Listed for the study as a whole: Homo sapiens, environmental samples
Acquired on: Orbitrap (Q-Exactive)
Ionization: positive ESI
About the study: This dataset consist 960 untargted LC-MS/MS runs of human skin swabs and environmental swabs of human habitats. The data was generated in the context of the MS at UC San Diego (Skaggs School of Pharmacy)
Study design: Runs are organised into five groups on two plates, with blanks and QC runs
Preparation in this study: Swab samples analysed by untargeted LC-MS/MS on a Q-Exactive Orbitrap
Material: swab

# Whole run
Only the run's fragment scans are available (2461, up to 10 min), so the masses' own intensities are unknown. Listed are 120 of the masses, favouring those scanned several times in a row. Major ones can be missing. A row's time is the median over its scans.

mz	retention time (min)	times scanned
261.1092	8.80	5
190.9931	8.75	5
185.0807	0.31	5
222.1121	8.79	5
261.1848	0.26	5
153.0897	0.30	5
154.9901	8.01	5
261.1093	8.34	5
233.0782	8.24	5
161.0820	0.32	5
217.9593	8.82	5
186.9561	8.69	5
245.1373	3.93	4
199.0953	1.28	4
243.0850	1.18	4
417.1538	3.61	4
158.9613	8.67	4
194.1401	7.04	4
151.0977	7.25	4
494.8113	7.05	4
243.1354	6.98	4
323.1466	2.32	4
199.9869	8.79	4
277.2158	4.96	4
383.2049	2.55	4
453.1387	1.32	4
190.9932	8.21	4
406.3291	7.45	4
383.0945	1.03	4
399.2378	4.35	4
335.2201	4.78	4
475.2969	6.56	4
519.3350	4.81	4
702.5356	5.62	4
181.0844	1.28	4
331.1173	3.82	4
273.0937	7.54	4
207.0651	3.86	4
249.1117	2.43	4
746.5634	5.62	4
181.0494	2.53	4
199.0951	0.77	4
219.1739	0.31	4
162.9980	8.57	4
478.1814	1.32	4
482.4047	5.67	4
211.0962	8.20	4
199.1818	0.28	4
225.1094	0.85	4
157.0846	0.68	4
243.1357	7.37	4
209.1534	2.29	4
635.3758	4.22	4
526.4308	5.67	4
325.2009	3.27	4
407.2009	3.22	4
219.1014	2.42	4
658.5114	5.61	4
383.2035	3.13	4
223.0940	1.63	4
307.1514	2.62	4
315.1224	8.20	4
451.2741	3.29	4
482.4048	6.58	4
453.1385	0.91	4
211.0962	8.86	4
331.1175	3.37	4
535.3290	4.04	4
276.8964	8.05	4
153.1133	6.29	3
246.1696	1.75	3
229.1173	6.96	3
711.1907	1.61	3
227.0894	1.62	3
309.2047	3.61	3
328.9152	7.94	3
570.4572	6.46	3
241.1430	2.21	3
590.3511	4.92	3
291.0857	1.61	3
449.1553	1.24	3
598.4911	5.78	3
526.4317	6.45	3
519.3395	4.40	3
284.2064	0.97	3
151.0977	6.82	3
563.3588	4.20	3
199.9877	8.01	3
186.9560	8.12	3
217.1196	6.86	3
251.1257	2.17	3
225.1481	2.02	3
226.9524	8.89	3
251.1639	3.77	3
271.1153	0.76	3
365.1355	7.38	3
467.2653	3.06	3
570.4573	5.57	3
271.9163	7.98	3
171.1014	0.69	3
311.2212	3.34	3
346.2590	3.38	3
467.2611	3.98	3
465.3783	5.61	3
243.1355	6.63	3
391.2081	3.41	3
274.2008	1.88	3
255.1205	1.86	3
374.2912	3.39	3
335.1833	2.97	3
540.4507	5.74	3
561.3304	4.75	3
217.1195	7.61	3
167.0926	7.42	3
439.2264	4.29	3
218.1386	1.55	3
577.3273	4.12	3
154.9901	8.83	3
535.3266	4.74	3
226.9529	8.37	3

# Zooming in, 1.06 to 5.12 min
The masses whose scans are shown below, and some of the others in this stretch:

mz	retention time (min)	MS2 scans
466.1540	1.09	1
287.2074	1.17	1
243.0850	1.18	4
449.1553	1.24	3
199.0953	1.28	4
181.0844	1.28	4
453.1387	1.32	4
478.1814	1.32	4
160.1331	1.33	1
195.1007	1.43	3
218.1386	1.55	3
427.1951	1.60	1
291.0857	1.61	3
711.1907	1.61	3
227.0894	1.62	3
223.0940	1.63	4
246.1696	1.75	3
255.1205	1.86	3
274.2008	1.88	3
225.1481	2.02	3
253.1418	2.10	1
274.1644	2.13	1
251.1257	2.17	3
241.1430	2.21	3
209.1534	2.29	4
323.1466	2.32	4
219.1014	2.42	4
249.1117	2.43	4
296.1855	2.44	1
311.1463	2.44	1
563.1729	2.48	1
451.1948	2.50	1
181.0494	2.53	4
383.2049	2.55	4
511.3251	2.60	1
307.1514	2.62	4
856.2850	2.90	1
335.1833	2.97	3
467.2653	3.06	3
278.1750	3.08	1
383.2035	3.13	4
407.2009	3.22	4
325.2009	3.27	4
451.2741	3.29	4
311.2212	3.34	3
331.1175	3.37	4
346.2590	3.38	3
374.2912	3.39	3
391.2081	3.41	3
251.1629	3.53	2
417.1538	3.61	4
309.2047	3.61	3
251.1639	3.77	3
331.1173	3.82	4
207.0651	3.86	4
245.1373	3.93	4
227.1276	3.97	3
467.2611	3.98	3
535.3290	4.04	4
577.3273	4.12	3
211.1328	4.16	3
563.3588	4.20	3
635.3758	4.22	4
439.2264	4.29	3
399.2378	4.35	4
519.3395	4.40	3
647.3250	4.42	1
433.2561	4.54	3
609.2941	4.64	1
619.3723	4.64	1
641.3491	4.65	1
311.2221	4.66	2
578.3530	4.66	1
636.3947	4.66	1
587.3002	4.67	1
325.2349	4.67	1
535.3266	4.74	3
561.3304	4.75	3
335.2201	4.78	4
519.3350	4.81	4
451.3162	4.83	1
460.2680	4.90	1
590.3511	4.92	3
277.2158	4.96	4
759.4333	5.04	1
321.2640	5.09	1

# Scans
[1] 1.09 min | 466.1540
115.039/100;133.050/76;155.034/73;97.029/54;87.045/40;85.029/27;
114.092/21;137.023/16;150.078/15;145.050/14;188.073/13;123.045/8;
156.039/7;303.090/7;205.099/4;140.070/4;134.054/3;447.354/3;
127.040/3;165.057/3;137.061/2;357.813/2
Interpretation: Composition C18H28NO13+; not identified further. Estimated probability 1.00.
Annotated peaks:
  85.029 C4H5O2+
  87.045 C4H7O2+
  97.029 C5H5O2+
  115.039 C5H7O3+
  133.050 C5H9O4+
  137.023 C7H5O3+
  145.050 C6H9O4+
  155.034 C7H7O4+

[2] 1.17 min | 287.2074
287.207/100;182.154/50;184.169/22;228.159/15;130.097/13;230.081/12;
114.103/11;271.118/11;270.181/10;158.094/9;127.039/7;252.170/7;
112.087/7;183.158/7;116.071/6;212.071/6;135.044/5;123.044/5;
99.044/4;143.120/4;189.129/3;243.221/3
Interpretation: Best ion formula, uncertain: C13H27N4O3+. Estimated probability 0.57.
Annotated peaks:
  99.044 C5H7O2+
  112.087 C5H10N3+
  114.103 C5H12N3+
  116.071 C5H10NO2+
  123.044 C7H7O2+
  127.039 C6H7O3+
  130.097 C5H12N3O+
  135.044 C8H7O2+
  182.154 C11H20NO+
  184.169 C11H22NO+
  228.159 C12H22NO3+
  252.170 C13H22N3O2+
  270.181 C13H24N3O3+
  287.207 precursor

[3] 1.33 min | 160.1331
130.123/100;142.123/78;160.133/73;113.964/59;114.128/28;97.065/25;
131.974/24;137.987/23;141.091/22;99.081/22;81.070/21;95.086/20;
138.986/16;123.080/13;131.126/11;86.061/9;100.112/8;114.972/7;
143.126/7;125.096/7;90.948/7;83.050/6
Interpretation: Composition C8H18NO2+; not identified further. Estimated probability 0.99.
Annotated peaks:
  81.070 C6H9+
  83.050 C5H7O+
  86.061 C4H8NO+
  95.086 C7H11+
  97.065 C6H9O+
  99.081 C6H11O+
  100.112 C6H14N+
  114.128 C7H16N+
  130.123 C7H16NO+
  142.123 C8H16NO+
  160.133 precursor

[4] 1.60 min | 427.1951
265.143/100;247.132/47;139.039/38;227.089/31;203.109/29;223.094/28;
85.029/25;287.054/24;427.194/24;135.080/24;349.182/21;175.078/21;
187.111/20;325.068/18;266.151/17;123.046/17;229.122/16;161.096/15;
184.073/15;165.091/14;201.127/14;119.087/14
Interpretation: Likely formula C21H30O9 ([M+H]+, ion C21H31O9+). Estimated probability 0.91.
Annotated peaks:
  85.029 C4H5O2+
  139.039 C7H7O3+
  161.096 C11H13O+
  165.091 C10H13O2+
  187.111 C13H15O+
  201.127 C14H17O+
  229.122 C15H17O2+
  247.132 C15H19O3+
  265.143 C15H21O4+
  266.151 C15H22O4+•
  427.194 precursor

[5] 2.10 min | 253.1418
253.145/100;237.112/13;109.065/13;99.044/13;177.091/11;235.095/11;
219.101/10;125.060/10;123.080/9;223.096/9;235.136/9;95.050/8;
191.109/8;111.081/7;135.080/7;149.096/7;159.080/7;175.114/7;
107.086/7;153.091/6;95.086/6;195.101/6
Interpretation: Composition C14H21O4+; not identified further. This ion alone may not settle the call. Estimated probability 0.97.
Annotated peaks:
  95.050 C6H7O+
  95.086 C7H11+
  99.044 C5H7O2+
  107.086 C8H11+
  109.065 C7H9O+
  111.081 C7H11O+
  125.060 C7H9O2+
  159.080 C11H11O+
  177.091 C11H13O2+
  195.101 C11H15O3+
  219.101 C13H15O3+
  223.096 C12H15O4+
  237.112 C13H17O4+
  253.145 precursor

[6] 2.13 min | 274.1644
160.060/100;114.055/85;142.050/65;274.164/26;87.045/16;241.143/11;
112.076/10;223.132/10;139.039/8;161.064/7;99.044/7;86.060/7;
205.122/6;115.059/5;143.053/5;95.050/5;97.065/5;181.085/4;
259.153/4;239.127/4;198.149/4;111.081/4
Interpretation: Likely formula C13H23NO5 ([M+H]+, ion C13H24NO5+). Estimated probability 0.95.
Possible structures for C13H23NO5 [M+H]+ (probability):
  CCCCCC(=O)CC(NCCCC(=O)O)C(=O)O (in silico): 21%
  something else: 79%
Annotated peaks:
  86.060 C4H8NO+
  87.045 C4H7O2+
  95.050 C6H7O+
  97.065 C6H9O+
  99.044 C5H7O2+
  112.076 C6H10NO+
  114.055 C5H8NO2+
  139.039 C7H7O3+
  142.050 C6H8NO3+
  160.060 C6H10NO4+
  181.085 C10H13O3+
  239.127 C13H19O4+
  274.164 precursor

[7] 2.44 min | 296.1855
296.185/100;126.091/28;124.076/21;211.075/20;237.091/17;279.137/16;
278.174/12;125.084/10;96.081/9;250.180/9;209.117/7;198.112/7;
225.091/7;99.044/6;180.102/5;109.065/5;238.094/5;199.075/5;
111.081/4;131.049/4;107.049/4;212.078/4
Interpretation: Composition C16H26NO4+; not identified further. Estimated probability 0.98.
Annotated peaks:
  96.081 C6H10N+
  99.044 C5H7O2+
  107.049 C7H7O+
  109.065 C7H9O+
  111.081 C7H11O+
  124.076 C7H10NO+
  126.091 C7H12NO+
  131.049 C9H7O+
  180.102 C10H14NO2+
  198.112 C10H16NO3+
  209.117 C12H17O3+
  250.180 C15H24NO2+
  278.174 C16H24NO3+
  296.185 precursor

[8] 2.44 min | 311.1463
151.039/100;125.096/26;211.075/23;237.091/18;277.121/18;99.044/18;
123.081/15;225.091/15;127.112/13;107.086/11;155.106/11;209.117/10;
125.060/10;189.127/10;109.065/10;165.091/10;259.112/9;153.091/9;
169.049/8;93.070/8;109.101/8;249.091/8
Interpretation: Composition C14H24NaO6+; not identified further. This ion alone may not settle the call. Estimated probability 0.92.
Annotated peaks:
  93.070 C7H9+
  99.044 C5H7O2+
  107.086 C8H11+
  109.065 C7H9O+
  109.101 C8H13+
  125.060 C7H9O2+
  127.112 C8H15O+
  151.039 C8H7O3+
  155.106 C9H15O2+
  165.091 C10H13O2+
  169.049 C8H9O4+
  189.127 C13H17O+
  209.117 C12H17O3+

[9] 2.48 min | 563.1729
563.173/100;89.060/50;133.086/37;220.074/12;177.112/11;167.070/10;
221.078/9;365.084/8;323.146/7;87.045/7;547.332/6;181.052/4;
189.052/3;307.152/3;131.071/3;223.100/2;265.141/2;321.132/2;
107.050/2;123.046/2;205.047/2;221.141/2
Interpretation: Likely formula C25H32O13 ([M+Na]+, ion C25H32NaO13+). Estimated probability 0.97.
Annotated peaks:
  87.045 C4H7O2+
  89.060 C4H9O2+
  107.050 C7H7O+
  131.071 C6H11O3+
  133.086 C6H13O3+
  167.070 C9H11O3+
  177.112 C8H17O4+
  189.052 C9H10NaO3+
  205.047 C9H10NaO4+
  220.074 C12H12O4+•
  221.078 C10H14NaO4+
  265.141 C13H22NaO4+
  307.152 C15H24NaO5+
  323.146 C15H24NaO6+
  365.084 C15H18NaO9+
  563.173 precursor

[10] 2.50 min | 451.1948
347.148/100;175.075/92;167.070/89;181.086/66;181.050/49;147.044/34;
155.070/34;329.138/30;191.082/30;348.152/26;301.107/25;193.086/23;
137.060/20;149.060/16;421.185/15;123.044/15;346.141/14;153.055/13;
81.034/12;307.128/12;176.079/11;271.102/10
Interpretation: Likely formula C23H30O9 ([M+H]+, ion C23H31O9+). Estimated probability 0.93.
Annotated peaks:
  81.034 C5H5O+
  123.044 C7H7O2+
  137.060 C8H9O2+
  147.044 C9H7O2+
  149.060 C9H9O2+
  153.055 C8H9O3+
  155.070 C8H11O3+
  167.070 C9H11O3+
  175.075 C11H11O2+
  181.050 C9H9O4+
  181.086 C10H13O3+
  193.086 C11H13O3+
  271.102 C9H19O9+
  301.107 C17H17O5+
  329.138 C19H21O5+
  346.141 C19H22O6+•
  347.148 C19H23O6+
  421.185 C22H29O8+

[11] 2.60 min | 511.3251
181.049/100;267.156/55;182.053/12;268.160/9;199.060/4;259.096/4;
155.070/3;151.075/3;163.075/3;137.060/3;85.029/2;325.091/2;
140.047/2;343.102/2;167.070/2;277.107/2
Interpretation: Composition C26H48NaO8+; not identified further. Estimated probability 0.98.
Annotated peaks:
  181.049 C9H9O4+
  199.060 C9H11O5+
  267.156 C13H24NaO4+

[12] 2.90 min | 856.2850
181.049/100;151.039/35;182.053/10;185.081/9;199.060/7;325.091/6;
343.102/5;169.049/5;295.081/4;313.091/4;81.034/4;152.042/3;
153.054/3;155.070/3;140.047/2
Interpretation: Likely formula C38H46O21 ([M+NH4]+, ion C38H50NO21+). Estimated probability 0.98.
Possible structures for C38H46O21 [M+NH4]+ (probability):
  COc1cc(C(=O)OCC2OC(Oc3cc(OC)c(OC)c(OC)c3)C(O)C(O)C2O)ccc1OC1OC(COC(=O)c2cc(OC)c(O)c(OC)c2)C(O)C(O)C1O (in silico): 11%
  something else: 89%
Annotated peaks:
  151.039 C8H7O3+
  169.049 C8H9O4+
  181.049 C9H9O4+
  185.081 C9H13O4+
  199.060 C9H11O5+
  295.081 C14H15O7+
  313.091 C14H17O8+
  325.091 C15H17O8+
  343.102 C15H19O9+

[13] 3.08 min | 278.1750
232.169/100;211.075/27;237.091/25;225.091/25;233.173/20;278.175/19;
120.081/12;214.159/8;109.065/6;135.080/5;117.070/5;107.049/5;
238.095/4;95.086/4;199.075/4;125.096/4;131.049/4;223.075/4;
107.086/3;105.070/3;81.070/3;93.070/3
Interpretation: Likely formula C16H23NO3 ([M+H]+, ion C16H24NO3+). Estimated probability 0.99.
Annotated peaks:
  95.086 C7H11+
  107.049 C7H7O+
  109.065 C7H9O+
  117.070 C9H9+
  120.081 C8H10N+
  214.159 C15H20N+
  232.169 C15H22NO+
  278.175 precursor

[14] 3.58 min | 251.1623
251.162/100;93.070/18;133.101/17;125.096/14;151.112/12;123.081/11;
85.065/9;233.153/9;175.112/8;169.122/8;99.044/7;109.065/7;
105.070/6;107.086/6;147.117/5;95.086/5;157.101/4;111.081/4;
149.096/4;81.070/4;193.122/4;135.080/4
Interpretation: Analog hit: Dihydroartemisinin | CC1CCC2C(C)C(O)OC3OC4(C)CCC1C32OO4 | [M+H-2H2O]+ | delta +2.0157 | +H2. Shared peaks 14, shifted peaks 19. Ion formula C15H23O3+. The scaffold is a hypothesis.
Annotated peaks:
  81.070 C6H9+
  85.065 C5H9O+
  93.070 C7H9+
  95.086 C7H11+
  105.070 C8H9+
  107.086 C8H11+
  109.065 C7H9O+
  111.081 C7H11O+
  133.101 C10H13+
  147.117 C11H15+
  151.112 C10H15O+
  157.101 C12H13+
  175.112 C12H15O+
  193.122 C12H17O2+
  233.153 C15H21O2+
  251.162 precursor

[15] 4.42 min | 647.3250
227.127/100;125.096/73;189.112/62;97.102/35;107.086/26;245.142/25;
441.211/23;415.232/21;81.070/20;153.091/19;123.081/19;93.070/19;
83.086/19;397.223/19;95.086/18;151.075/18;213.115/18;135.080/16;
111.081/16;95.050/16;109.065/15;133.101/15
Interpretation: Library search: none. No formula scored well. Fragments with one fitting formula: 133.101 C10H13+, 111.081 C7H11O+, 109.065 C7H9O+, 107.086 C8H11+, 97.102 C7H13+, 95.086 C7H11+, 95.050 C6H7O+, 93.070 C7H9+, 83.086 C6H11+, 81.070 C6H9+.

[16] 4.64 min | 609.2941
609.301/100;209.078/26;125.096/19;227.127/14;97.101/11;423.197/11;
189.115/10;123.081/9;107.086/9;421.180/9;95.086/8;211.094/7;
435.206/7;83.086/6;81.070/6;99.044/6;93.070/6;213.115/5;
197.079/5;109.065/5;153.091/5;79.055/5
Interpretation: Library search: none. No formula scored well. Fragments with one fitting formula: 109.065 C7H9O+, 107.086 C8H11+, 99.044 C5H7O2+, 97.101 C7H13+, 95.086 C7H11+, 93.070 C7H9+, 83.086 C6H11+, 81.070 C6H9+, 79.055 C6H7+.

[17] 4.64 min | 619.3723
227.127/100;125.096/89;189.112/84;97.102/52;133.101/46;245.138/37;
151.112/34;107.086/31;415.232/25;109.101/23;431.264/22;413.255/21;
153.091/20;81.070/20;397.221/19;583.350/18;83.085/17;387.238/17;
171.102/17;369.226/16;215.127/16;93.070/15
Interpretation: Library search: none. No formula scored well. Mass differences fit 2 H2O to 583.350. Fragments with one fitting formula: 133.101 C10H13+, 109.101 C8H13+, 107.086 C8H11+, 97.102 C7H13+, 93.070 C7H9+, 83.085 C6H11+, 81.070 C6H9+.

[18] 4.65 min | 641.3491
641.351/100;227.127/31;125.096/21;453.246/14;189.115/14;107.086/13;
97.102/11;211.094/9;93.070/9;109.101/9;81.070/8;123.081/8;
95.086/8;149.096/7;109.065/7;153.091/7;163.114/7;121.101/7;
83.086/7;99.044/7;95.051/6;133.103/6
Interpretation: Best ion formula, uncertain: C31H54NaO12+.
Annotated peaks:
  81.070 C6H9+
  83.086 C6H11+
  93.070 C7H9+
  95.086 C7H11+
  97.102 C7H13+
  99.044 C5H7O2+
  107.086 C8H11+
  109.065 C7H9O+
  109.101 C8H13+
  211.094 C9H16NaO4+
  227.127 C12H19O4+
  641.351 precursor

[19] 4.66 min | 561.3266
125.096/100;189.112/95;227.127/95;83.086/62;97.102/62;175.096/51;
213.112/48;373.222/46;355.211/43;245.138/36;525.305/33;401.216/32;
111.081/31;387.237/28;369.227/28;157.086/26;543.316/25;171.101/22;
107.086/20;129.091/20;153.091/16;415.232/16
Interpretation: Best ion formula, uncertain: C28H49O11+.
Annotated peaks:
  83.086 C6H11+
  97.102 C7H13+
  107.086 C8H11+
  111.081 C7H11O+
  129.091 C7H13O2+
  157.086 C8H13O3+
  171.101 C9H15O3+
  175.096 C8H15O4+
  189.112 C9H17O4+
  213.112 C11H17O4+
  227.127 C12H19O4+
  245.138 C12H21O5+
  355.211 C19H31O6+
  369.227 C20H33O6+
  373.222 C19H33O7+
  387.237 C20H35O7+
  401.216 C20H33O8+
  415.232 C21H35O8+
  525.305 C28H45O9+
  543.316 C28H47O10+

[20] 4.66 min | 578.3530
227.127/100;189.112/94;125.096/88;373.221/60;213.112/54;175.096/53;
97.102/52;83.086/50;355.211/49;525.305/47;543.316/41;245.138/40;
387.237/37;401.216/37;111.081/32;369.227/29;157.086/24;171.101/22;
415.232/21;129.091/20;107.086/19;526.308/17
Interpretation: Best ion formula, uncertain: C28H52NO11+.
Annotated peaks:
  83.086 C6H11+
  97.102 C7H13+
  107.086 C8H11+
  111.081 C7H11O+
  129.091 C7H13O2+
  157.086 C8H13O3+
  171.101 C9H15O3+
  175.096 C8H15O4+
  189.112 C9H17O4+
  213.112 C11H17O4+
  227.127 C12H19O4+
  245.138 C12H21O5+
  355.211 C19H31O6+
  369.227 C20H33O6+
  373.221 C19H33O7+
  387.237 C20H35O7+
  401.216 C20H33O8+
  415.232 C21H35O8+
  525.305 C28H45O9+
  543.316 C28H47O10+

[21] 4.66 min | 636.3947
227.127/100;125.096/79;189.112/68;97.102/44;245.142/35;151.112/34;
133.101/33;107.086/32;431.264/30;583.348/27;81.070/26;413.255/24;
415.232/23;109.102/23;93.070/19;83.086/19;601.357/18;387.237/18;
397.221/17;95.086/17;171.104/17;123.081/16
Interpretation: Composition C31H58NO12+; not identified further. Estimated probability 0.90.
Annotated peaks:
  81.070 C6H9+
  83.086 C6H11+
  93.070 C7H9+
  95.086 C7H11+
  97.102 C7H13+
  107.086 C8H11+
  109.102 C8H13+
  133.101 C10H13+
  151.112 C10H15O+
  171.104 C12H13N+•
  189.112 C9H17O4+
  227.127 C12H19O4+
  245.142 C15H19NO2+•
  387.237 C20H35O7+
  413.255 C22H37O7+
  415.232 C21H35O8+
  431.264 C22H39O8+
  583.348 C31H51O10+
  601.357 C31H53O11+

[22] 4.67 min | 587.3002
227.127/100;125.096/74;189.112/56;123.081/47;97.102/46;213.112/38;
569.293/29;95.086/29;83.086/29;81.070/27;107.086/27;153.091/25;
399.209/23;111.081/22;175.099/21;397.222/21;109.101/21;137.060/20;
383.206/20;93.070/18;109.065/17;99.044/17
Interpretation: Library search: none. Formula candidates: C36H43O7+, score 0.79. If C36H43O7+: assigned product ions: 569.293 C36H41O6+, 397.222 C21H33O7+, 383.206 C20H31O7+, 227.127 C12H19O4+, 213.112 C11H17O4+, 189.112 C9H17O4+, 137.060 C8H9O2+, 111.081 C7H11O+, 109.101 C8H13+, 109.065 C7H9O+, 107.086 C8H11+, 99.044 C5H7O2+, 97.102 C7H13+, 95.086 C7H11+, 93.070 C7H9+, 83.086 C6H11+, 81.070 C6H9+. Mass differences fit H2O to 569.293.

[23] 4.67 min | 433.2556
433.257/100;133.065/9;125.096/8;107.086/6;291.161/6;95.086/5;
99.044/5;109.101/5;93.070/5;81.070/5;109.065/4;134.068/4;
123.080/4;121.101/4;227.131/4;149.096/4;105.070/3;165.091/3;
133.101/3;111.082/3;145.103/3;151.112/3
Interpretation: Likely formula C23H38O6 ([M+Na]+, ion C23H38NaO6+). This ion alone may not settle the call. Estimated probability 0.81.
Annotated peaks:
  81.070 C6H9+
  93.070 C7H9+
  95.086 C7H11+
  99.044 C5H7O2+
  105.070 C8H9+
  107.086 C8H11+
  109.065 C7H9O+
  109.101 C8H13+
  133.065 C9H9O+
  133.101 C10H13+
  151.112 C10H15O+
  165.091 C10H13O2+
  433.257 precursor

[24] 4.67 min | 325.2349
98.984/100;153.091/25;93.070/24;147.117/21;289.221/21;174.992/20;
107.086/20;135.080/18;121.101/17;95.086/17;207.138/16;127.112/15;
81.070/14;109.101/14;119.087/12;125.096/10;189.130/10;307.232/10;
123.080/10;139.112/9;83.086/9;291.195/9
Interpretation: Best ion formula, uncertain: C19H33O4+. This ion alone may not settle the call. Estimated probability 0.64.
Annotated peaks:
  81.070 C6H9+
  83.086 C6H11+
  93.070 C7H9+
  95.086 C7H11+
  107.086 C8H11+
  109.101 C8H13+
  127.112 C8H15O+
  139.112 C9H15O+
  147.117 C11H15+
  207.138 C13H19O2+
  291.195 C18H27O3+

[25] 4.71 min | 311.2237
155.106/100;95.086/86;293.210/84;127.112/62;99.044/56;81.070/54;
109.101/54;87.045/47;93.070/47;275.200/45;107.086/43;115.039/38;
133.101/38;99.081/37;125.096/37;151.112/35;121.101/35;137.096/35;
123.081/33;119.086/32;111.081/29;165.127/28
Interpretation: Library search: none. No formula scored well. Fragments with one fitting formula: 133.101 C10H13+, 119.086 C9H11+, 115.039 C5H7O3+, 111.081 C7H11O+, 109.101 C8H13+, 107.086 C8H11+, 99.081 C6H11O+, 99.044 C5H7O2+, 95.086 C7H11+, 93.070 C7H9+, 87.045 C4H7O2+, 81.070 C6H9+.

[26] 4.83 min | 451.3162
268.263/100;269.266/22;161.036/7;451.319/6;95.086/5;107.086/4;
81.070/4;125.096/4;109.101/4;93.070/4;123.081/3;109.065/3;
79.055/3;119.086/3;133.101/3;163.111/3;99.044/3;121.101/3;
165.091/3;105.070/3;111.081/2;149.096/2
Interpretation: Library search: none. Formula candidates: C25H43N2O5+, score 0.52. If C25H43N2O5+: fragment formulas: 268.263 C17H34NO+, 107.086 C8H11+, 95.086 C7H11+.

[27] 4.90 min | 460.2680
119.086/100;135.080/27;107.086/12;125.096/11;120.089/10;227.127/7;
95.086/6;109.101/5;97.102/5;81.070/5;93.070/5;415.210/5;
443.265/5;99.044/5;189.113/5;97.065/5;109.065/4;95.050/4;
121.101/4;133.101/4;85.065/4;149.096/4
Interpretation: Best ion formula, uncertain: C25H35N5NaO2+. Estimated probability 0.60.
Annotated peaks:
  81.070 C6H9+
  93.070 C7H9+
  95.050 C6H7O+
  95.086 C7H11+
  97.065 C6H9O+
  97.102 C7H13+
  99.044 C5H7O2+
  107.086 C8H11+
  109.065 C7H9O+
  109.101 C8H13+
  119.086 C9H11+
  133.101 C10H13+
  189.113 C10H13N4+
  227.127 C11H16N4Na+
  415.210 C23H28N4NaO2+

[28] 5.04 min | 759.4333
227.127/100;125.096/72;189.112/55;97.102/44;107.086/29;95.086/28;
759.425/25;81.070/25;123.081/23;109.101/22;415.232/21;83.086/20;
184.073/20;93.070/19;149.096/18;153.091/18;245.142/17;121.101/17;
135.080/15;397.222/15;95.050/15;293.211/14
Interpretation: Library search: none. No formula scored well. Fragments with one fitting formula: 109.101 C8H13+, 107.086 C8H11+, 97.102 C7H13+, 95.086 C7H11+, 95.050 C6H7O+, 93.070 C7H9+, 83.086 C6H11+, 81.070 C6H9+.

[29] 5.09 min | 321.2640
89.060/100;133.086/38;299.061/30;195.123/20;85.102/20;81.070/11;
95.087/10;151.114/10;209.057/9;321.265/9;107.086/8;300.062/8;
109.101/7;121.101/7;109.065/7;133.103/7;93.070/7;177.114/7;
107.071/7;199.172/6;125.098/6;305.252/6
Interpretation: Likely formula C17H36O5 ([M+H]+, ion C17H37O5+). Estimated probability 0.94.
Possible structures for C17H36O5 [M+H]+ (probability):
  2-[2-[2-(2-nonoxyethoxy)ethoxy]ethoxy]ethanol, CCCCCCCCCOCCOCCOCCOCCO: 19%
  something else: 81%
Annotated peaks:
  81.070 C6H9+
  85.102 C6H13+
  93.070 C7H9+
  107.071 C4H11O3+
  107.086 C8H11+
  109.065 C7H9O+
  109.101 C8H13+
  195.123 C8H19O5+
  321.265 precursor

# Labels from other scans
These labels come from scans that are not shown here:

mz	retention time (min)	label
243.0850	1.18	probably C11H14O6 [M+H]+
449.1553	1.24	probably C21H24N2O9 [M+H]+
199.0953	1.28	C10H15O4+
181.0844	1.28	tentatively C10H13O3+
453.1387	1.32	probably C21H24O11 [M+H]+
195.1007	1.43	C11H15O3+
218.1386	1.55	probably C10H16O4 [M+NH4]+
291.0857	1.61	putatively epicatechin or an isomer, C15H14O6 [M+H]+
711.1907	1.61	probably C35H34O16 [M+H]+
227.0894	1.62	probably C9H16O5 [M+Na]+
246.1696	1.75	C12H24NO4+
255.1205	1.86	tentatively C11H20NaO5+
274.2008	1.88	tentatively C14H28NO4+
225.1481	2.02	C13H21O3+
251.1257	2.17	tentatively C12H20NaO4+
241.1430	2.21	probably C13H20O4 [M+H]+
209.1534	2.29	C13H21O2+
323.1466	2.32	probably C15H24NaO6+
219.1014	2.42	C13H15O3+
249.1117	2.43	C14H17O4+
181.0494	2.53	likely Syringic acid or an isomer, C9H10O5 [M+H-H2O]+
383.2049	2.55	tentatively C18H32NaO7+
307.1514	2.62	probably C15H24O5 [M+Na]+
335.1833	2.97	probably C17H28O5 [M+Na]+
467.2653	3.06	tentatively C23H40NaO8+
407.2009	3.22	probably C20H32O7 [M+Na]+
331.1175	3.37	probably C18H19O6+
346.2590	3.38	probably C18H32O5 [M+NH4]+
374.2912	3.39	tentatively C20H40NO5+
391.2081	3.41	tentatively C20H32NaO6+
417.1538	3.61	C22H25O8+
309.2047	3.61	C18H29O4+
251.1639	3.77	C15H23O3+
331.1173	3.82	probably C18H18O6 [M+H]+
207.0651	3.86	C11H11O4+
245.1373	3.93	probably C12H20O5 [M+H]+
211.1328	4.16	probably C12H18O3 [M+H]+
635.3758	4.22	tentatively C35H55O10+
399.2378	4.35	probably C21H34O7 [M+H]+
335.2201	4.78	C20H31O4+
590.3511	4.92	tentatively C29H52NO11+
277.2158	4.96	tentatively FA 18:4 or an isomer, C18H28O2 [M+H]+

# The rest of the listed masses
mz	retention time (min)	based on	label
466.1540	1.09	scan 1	C18H28NO13+
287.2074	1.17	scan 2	tentatively C13H27N4O3+
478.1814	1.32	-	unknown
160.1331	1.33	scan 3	C8H18NO2+
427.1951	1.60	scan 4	probably C21H30O9 [M+H]+
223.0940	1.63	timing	probably [M+Na]+ of the molecule that gives 218.1386 (C10H16O4)
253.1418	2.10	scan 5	probably C14H21O4+
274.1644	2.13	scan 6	probably C13H23NO5 [M+H]+
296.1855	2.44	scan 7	C16H26NO4+
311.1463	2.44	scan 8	probably C14H24NaO6+
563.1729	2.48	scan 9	probably C25H32O13 [M+Na]+
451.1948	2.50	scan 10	probably C23H30O9 [M+H]+
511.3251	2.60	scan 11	C26H48NaO8+
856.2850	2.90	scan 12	probably C38H46O21 [M+NH4]+
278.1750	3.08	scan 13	probably C16H23NO3 [M+H]+
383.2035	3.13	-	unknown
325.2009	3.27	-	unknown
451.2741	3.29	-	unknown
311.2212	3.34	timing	probably [M+H-H2O]+ of the molecule that gives 346.2590 (C18H32O5)
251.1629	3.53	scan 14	C15H23O3+
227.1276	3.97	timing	probably [M+H-H2O]+ of the molecule that gives 245.1373 (C12H20O5)
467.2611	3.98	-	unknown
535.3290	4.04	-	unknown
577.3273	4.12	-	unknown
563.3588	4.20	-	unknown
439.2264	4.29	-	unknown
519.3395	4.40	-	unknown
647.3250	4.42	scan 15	unknown
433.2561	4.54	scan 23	probably C23H38O6 [M+Na]+
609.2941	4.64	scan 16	unknown
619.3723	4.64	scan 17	unknown
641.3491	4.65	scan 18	tentatively C31H54NaO12+
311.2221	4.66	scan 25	unknown
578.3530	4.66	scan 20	tentatively C28H52NO11+
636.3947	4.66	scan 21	C31H58NO12+
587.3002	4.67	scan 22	unknown
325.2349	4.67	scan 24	tentatively C19H33O4+
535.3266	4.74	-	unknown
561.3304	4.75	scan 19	tentatively C28H49O11+
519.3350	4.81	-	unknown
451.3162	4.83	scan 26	unknown
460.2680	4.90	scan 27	tentatively C25H35N5NaO2+
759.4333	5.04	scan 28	unknown
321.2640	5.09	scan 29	probably C17H36O5 [M+H]+

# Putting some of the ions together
- At 1.55 min, 2 masses probably come from one molecule, C10H16O4: 218.1386 [M+NH4]+ and 223.0940 [M+Na]+.
- At 3.38 min, 2 masses probably come from one molecule, C18H32O5: 346.2590 [M+NH4]+ and 311.2212 [M+H-H2O]+.
- At 3.93 min, 2 masses probably come from one molecule, C12H20O5: 245.1373 [M+H]+ and 227.1276 [M+H-H2O]+.